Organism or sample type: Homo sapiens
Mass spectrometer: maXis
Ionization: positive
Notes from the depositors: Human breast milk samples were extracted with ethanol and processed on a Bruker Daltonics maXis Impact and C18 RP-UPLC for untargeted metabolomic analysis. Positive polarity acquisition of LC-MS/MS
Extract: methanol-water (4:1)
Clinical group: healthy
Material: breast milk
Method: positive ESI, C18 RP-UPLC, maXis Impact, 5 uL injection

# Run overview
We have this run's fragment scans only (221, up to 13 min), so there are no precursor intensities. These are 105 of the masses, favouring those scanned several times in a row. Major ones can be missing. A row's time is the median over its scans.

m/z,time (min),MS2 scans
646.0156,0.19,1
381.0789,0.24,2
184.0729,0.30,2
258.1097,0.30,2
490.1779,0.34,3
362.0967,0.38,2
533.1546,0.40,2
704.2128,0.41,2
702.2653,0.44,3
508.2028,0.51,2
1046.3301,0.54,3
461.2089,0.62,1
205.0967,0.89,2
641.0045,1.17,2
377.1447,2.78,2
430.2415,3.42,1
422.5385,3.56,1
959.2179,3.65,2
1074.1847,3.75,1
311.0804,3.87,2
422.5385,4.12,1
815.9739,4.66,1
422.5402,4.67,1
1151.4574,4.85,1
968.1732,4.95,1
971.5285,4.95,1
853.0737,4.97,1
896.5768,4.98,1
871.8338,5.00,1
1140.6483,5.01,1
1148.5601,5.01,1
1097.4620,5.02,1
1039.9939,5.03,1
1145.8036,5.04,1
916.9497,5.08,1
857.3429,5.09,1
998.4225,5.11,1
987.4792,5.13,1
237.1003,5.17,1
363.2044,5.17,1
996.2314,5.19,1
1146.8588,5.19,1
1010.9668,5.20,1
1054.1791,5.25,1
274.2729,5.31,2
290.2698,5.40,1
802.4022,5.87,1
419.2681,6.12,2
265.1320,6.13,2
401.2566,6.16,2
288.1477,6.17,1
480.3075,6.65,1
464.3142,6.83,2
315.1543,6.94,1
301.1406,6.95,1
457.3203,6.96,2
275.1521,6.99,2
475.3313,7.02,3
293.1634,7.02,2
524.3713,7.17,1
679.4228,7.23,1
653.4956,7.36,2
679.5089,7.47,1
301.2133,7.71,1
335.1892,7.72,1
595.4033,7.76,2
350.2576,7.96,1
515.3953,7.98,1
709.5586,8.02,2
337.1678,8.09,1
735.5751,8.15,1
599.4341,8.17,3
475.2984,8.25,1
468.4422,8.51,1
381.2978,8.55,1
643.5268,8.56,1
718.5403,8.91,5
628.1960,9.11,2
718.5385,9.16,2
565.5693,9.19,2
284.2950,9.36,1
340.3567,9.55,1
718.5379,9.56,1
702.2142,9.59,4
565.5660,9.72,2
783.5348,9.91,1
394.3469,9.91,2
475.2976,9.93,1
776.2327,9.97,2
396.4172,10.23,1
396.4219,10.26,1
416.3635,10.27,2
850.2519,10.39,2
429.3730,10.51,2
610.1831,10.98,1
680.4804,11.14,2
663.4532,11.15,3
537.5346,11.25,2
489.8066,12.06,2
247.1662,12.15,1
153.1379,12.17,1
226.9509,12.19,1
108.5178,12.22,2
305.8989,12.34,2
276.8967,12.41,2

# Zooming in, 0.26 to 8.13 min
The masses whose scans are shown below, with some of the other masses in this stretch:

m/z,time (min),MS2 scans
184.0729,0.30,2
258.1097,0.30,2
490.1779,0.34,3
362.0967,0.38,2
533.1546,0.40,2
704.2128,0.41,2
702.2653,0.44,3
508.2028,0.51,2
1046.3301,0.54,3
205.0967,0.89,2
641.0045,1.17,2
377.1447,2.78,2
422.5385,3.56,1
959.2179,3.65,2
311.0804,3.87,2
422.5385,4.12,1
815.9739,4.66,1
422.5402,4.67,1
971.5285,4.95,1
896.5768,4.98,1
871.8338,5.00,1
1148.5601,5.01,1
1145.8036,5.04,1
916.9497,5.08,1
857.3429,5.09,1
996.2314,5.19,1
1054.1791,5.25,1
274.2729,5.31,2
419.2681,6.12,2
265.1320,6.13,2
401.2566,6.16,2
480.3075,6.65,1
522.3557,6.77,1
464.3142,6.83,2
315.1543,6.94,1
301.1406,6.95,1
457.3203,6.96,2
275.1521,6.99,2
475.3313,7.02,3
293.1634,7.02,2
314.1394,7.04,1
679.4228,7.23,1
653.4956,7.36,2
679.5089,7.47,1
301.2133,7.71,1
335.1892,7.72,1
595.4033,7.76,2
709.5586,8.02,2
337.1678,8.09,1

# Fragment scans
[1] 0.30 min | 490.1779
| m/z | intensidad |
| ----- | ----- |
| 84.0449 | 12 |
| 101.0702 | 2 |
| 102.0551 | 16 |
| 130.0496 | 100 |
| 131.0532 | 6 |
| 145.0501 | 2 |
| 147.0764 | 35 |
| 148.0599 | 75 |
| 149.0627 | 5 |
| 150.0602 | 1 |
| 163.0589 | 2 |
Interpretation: Reads as magnesium adduct ion (MgC17H30N4O11+). (p = 0.56)

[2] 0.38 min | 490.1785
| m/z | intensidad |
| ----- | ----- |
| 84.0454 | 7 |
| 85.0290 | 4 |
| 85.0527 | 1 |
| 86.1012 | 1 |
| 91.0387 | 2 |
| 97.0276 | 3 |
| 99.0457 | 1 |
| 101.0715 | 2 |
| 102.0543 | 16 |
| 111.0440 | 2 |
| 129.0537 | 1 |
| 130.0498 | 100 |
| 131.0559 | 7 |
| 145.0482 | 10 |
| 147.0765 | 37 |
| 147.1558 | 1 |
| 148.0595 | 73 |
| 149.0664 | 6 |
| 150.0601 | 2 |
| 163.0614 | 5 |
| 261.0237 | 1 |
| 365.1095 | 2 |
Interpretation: Reads as magnesium adduct ion (MgC17H30N4O11+). (p = 0.56)

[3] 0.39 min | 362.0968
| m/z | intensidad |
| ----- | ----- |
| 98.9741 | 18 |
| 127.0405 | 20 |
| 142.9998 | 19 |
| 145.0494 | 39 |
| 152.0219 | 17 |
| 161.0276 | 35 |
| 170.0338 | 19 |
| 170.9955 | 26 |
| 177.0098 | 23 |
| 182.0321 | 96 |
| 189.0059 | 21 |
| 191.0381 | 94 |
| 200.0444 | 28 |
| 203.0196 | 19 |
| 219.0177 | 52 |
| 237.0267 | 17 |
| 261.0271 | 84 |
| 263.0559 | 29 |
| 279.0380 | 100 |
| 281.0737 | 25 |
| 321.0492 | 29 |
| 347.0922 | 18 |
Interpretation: Losses from the precursor: C6H10O5 to 200.0444, C6H12O6 to 182.0321. No confident formula. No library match.

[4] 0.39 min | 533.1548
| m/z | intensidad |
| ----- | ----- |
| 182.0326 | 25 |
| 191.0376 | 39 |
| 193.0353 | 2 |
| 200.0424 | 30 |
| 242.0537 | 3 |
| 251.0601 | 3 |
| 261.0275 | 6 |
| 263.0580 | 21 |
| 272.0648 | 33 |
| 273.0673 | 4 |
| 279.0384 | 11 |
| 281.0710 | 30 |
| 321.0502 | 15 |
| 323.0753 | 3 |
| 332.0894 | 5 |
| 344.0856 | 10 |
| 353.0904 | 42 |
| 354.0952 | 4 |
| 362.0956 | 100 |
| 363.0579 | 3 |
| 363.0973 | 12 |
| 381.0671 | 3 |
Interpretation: Losses from the precursor: C6H12O6 to 353.0904. Tentative formulas, best first: C28H25N2O9+ 0.09. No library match.

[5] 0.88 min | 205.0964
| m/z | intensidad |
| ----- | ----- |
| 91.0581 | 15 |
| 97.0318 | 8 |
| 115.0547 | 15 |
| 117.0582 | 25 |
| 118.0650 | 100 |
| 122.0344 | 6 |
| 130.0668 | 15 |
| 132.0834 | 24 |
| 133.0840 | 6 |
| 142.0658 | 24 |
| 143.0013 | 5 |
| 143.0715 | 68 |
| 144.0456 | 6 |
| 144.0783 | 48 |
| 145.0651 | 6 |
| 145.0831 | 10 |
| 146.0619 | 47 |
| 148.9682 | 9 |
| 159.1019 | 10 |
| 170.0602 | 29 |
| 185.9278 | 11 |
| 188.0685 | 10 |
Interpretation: The ion is C11H13N2O2+. This scan alone may not settle the call.

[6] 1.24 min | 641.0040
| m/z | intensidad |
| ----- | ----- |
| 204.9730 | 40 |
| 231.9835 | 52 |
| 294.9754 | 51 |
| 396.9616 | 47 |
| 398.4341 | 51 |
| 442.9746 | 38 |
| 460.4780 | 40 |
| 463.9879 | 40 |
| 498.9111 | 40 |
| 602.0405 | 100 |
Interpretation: Likely inorganic or metal-containing ion. (p = 0.65)

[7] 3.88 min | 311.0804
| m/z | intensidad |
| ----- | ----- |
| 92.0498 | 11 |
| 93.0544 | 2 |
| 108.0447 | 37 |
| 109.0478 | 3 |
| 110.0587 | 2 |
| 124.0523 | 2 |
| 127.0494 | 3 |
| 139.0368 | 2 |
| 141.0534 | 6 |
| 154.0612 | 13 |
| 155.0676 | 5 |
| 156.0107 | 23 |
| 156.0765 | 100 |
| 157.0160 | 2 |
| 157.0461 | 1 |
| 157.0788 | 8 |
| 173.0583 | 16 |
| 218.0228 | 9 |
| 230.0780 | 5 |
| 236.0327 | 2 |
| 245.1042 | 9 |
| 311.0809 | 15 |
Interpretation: [M+H]+ of C12H14N4O4S, probably Sulfadimethoxine, COc1cc(NS(=O)(=O)c2ccc(N)cc2)nc(OC)n1. (p = 0.78). Likely class: Benzene and substituted derivatives.
Fragment ions:
311.0809 = C12H15N4O4S+ precursor
245.1042 = C12H13N4O2+ loss of H2O2S
218.0228 = C6H8N3O4S+ loss of C6H7N
173.0583 = C9H7N3O+•
156.0765 = C6H10N3O2+
156.0107 = C6H6NO2S+
154.0612 = C6H8N3O2+
108.0447 = C6H6NO+
92.0498 = C6H6N+
Ranked candidates for C12H14N4O4S [M+H]+:
0.78 Sulfadimethoxine, COc1cc(NS(=O)(=O)c2ccc(N)cc2)nc(OC)n1
0.09 sulphamoprine, COc1cc(OC)nc(NS(=O)(=O)c2ccc(N)cc2)n1
0.05 Sulfadoxine, COc1ncnc(NS(=O)(=O)c2ccc(N)cc2)c1OC
0.08 other

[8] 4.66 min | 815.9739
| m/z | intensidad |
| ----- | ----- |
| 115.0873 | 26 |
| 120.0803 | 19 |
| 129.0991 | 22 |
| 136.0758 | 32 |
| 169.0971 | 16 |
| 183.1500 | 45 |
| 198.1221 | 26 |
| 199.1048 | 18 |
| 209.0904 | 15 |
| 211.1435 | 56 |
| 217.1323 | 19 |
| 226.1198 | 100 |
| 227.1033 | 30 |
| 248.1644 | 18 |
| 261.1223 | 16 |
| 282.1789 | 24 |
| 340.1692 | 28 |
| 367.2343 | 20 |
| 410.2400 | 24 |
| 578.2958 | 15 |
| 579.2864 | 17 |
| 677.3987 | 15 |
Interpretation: By mass alone: 136.0758 C8H10NO+, 120.0803 C8H10N+, 115.0873 C5H11N2O+. Often a marker: 136.0758 (tyrosine immonium), 120.0803 (phenylalanine immonium); isomers are possible. No confident formula. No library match.

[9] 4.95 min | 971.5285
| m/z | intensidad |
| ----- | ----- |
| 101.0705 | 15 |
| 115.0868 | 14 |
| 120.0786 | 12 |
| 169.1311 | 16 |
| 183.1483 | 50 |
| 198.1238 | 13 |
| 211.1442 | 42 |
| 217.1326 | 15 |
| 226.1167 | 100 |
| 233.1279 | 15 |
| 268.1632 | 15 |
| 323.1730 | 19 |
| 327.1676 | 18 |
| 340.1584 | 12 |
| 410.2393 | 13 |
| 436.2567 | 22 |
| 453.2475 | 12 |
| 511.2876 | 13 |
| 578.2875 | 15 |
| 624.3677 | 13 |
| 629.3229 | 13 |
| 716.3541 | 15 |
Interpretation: By mass alone: 115.0868 C5H11N2O+, 101.0705 C4H9N2O+. No confident formula. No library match.

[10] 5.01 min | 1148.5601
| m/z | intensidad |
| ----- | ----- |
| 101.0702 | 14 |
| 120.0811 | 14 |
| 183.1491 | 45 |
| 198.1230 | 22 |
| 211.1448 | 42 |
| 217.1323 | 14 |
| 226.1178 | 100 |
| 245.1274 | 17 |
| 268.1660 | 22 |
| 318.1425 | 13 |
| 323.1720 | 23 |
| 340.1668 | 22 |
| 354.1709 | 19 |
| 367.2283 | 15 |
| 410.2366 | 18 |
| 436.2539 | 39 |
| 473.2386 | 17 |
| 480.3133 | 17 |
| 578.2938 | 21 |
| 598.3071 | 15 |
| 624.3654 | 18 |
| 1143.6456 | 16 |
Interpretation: By mass alone: 120.0811 C8H10N+, 101.0702 C4H9N2O+. No confident formula. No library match.

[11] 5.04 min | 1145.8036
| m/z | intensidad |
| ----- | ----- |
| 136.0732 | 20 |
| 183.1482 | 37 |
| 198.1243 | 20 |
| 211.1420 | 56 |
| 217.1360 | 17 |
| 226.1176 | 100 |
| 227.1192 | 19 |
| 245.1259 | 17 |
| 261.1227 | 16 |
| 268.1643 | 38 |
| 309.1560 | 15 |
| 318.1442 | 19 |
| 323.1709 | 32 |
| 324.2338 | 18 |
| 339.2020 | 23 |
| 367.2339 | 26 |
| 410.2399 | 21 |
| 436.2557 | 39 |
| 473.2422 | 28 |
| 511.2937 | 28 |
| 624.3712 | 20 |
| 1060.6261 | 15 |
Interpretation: No confident formula. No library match.

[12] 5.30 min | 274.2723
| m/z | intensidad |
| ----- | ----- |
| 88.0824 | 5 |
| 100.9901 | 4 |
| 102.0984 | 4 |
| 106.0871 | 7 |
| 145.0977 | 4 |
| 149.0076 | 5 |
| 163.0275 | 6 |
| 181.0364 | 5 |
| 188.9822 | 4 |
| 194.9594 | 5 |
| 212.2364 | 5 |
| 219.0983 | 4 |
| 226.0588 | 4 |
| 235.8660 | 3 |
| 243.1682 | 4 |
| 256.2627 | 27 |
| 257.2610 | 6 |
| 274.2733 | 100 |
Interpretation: The ion is C16H36NO2+. This scan alone may not settle the call.

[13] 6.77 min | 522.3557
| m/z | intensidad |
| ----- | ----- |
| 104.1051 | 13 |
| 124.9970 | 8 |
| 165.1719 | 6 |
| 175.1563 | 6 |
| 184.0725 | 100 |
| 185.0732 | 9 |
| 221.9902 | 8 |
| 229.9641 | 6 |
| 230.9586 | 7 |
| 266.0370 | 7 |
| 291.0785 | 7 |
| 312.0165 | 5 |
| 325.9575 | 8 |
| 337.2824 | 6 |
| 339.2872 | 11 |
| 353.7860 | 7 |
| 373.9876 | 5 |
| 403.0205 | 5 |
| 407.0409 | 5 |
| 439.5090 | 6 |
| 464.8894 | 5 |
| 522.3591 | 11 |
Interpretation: The ion is C26H53NO7P+. (p = 0.97). Likely class: Glycerophospholipids. This scan alone may not settle the call.
Fragment ions:
522.3591 = C26H53NO7P+ precursor
184.0725 = C5H15NO4P+

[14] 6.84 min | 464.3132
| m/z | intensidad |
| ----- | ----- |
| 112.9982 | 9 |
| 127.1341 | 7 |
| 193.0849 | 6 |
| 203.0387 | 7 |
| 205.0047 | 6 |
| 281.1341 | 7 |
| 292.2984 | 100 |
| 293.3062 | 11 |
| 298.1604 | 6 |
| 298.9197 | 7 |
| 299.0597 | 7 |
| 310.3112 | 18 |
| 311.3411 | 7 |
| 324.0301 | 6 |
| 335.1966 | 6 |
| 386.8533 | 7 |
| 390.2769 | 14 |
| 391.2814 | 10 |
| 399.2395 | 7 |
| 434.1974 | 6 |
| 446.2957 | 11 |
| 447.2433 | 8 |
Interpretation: Probably LPE O-18:2, C23H46NO6P, as [M+H]+. (p = 0.76).
Fragment ions:
390.2769 = C20H41NO4P+ loss of C3H6O2
335.1966 = C16H32O5P+
310.3112 = C20H40NO+
292.2984 = C20H38N+
193.0849 = C11H13O3+

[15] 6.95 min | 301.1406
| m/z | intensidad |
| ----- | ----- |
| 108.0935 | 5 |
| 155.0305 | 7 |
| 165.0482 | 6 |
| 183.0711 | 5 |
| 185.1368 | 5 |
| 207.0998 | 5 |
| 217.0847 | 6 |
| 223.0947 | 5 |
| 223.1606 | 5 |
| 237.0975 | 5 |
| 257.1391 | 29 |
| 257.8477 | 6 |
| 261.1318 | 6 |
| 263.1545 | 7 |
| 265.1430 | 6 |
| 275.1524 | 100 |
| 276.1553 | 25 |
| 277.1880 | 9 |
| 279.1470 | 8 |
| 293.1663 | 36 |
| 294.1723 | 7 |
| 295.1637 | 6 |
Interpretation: The ion is C16H22NaO4+. Another ion of the same compound would help confirm this. Much of the strong signal is not assigned to this ion.

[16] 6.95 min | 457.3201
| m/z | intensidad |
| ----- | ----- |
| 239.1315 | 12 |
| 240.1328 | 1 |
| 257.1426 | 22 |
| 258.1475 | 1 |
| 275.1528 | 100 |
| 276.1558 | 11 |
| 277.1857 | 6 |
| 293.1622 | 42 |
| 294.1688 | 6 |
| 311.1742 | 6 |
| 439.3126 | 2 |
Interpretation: Tentative formulas, best first: C24H46N2O4P+ 0.38. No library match.

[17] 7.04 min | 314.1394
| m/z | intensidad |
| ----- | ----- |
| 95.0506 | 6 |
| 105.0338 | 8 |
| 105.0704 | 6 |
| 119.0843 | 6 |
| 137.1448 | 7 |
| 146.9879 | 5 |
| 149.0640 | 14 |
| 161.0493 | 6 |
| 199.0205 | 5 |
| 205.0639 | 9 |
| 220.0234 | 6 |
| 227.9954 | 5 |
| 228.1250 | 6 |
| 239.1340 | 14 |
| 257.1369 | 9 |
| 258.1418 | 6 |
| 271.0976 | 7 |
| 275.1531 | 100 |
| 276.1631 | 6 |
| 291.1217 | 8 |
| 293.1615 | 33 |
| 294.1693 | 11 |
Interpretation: Ion formula probably C18H20NO4+. This scan alone may not settle the call. Much of the strong signal is not assigned to this ion.

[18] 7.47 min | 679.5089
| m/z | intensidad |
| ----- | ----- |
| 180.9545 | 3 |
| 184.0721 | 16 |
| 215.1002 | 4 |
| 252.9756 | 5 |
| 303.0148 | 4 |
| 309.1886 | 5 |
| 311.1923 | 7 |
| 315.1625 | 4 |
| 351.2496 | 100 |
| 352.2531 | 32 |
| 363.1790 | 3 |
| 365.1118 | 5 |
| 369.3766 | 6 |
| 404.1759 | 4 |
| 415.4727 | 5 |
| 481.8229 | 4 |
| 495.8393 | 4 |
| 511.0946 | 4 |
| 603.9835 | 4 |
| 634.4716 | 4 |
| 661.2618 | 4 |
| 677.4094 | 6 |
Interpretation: Ion formula probably C38H72NaO8+. (p = 0.61).
Fragment ions:
351.2496 = C19H36NaO4+

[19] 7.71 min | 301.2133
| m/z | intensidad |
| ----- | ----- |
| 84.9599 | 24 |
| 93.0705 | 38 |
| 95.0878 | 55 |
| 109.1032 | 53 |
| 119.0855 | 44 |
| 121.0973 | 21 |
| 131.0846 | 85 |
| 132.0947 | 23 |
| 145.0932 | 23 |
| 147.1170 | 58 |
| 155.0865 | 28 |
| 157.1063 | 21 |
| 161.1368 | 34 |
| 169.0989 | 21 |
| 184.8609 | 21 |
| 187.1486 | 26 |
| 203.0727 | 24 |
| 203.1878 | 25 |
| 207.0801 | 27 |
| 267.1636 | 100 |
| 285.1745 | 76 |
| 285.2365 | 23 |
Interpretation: Ion formula probably C18H30NaO2+. This scan alone may not settle the call. Much of the strong signal is not assigned to this ion.

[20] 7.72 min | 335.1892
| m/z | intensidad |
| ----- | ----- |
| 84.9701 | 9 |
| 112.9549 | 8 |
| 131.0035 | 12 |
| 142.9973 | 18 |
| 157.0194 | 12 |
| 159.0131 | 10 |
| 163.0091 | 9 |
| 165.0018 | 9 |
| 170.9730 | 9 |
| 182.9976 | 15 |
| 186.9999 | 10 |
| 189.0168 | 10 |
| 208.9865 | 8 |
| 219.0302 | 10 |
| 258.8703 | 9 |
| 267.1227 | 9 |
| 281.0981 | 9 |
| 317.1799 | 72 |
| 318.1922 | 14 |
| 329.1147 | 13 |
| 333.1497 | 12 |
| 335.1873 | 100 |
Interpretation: Losses from the precursor: H2O to 317.1799. No confident formula. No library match.

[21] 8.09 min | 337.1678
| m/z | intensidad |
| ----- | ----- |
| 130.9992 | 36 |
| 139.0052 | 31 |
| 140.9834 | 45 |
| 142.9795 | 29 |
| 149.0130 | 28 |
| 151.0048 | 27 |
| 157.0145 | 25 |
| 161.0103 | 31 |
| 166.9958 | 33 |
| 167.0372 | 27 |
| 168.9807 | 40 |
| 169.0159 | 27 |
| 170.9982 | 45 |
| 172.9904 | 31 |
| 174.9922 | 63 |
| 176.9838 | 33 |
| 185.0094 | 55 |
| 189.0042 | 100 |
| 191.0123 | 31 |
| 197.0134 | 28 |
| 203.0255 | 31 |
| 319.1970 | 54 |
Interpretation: Likely metal adduct ion. This scan alone may not settle the call. (p = 0.62)

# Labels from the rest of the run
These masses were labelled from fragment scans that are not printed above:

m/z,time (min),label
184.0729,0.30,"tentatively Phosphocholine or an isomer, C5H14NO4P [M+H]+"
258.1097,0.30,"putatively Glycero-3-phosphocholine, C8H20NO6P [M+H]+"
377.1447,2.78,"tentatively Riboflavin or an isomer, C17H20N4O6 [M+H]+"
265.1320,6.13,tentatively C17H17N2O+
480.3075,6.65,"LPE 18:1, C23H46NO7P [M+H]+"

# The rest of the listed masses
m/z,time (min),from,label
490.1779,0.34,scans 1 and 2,probably a magnesium adduct ion
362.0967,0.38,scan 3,unassigned
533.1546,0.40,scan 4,unassigned
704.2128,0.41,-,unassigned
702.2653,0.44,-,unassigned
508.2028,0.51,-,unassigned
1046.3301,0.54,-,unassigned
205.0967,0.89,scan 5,probably C11H13N2O2+
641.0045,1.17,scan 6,probably an inorganic or metal-containing ion
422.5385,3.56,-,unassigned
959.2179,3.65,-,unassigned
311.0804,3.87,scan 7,"likely Sulfadimethoxine, C12H14N4O4S [M+H]+, often an added standard"
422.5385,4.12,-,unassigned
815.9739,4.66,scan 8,unassigned
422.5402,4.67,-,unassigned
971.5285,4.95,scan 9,unassigned
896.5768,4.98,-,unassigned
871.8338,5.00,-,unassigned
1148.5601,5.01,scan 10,unassigned
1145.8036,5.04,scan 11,unassigned
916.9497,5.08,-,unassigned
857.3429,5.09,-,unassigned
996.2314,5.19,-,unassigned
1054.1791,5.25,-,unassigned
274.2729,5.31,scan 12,probably C16H36NO2+
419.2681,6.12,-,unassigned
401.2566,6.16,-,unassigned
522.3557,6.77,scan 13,probably C26H53NO7P+
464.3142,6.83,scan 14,"likely LPE O-18:2, C23H46NO6P [M+H]+"
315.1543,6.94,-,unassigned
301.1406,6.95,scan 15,probably C16H22NaO4+ (the spectrum may be mixed)
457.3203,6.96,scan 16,unassigned
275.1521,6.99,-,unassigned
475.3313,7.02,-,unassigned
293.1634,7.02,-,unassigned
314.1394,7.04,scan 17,tentatively C18H20NO4+ (the spectrum may be mixed)
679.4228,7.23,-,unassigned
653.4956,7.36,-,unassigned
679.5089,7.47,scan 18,tentatively C38H72NaO8+
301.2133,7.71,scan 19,tentatively C18H30NaO2+ (the spectrum may be mixed)
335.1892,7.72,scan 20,unassigned
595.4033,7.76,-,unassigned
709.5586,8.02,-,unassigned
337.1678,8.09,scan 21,probably a metal adduct ion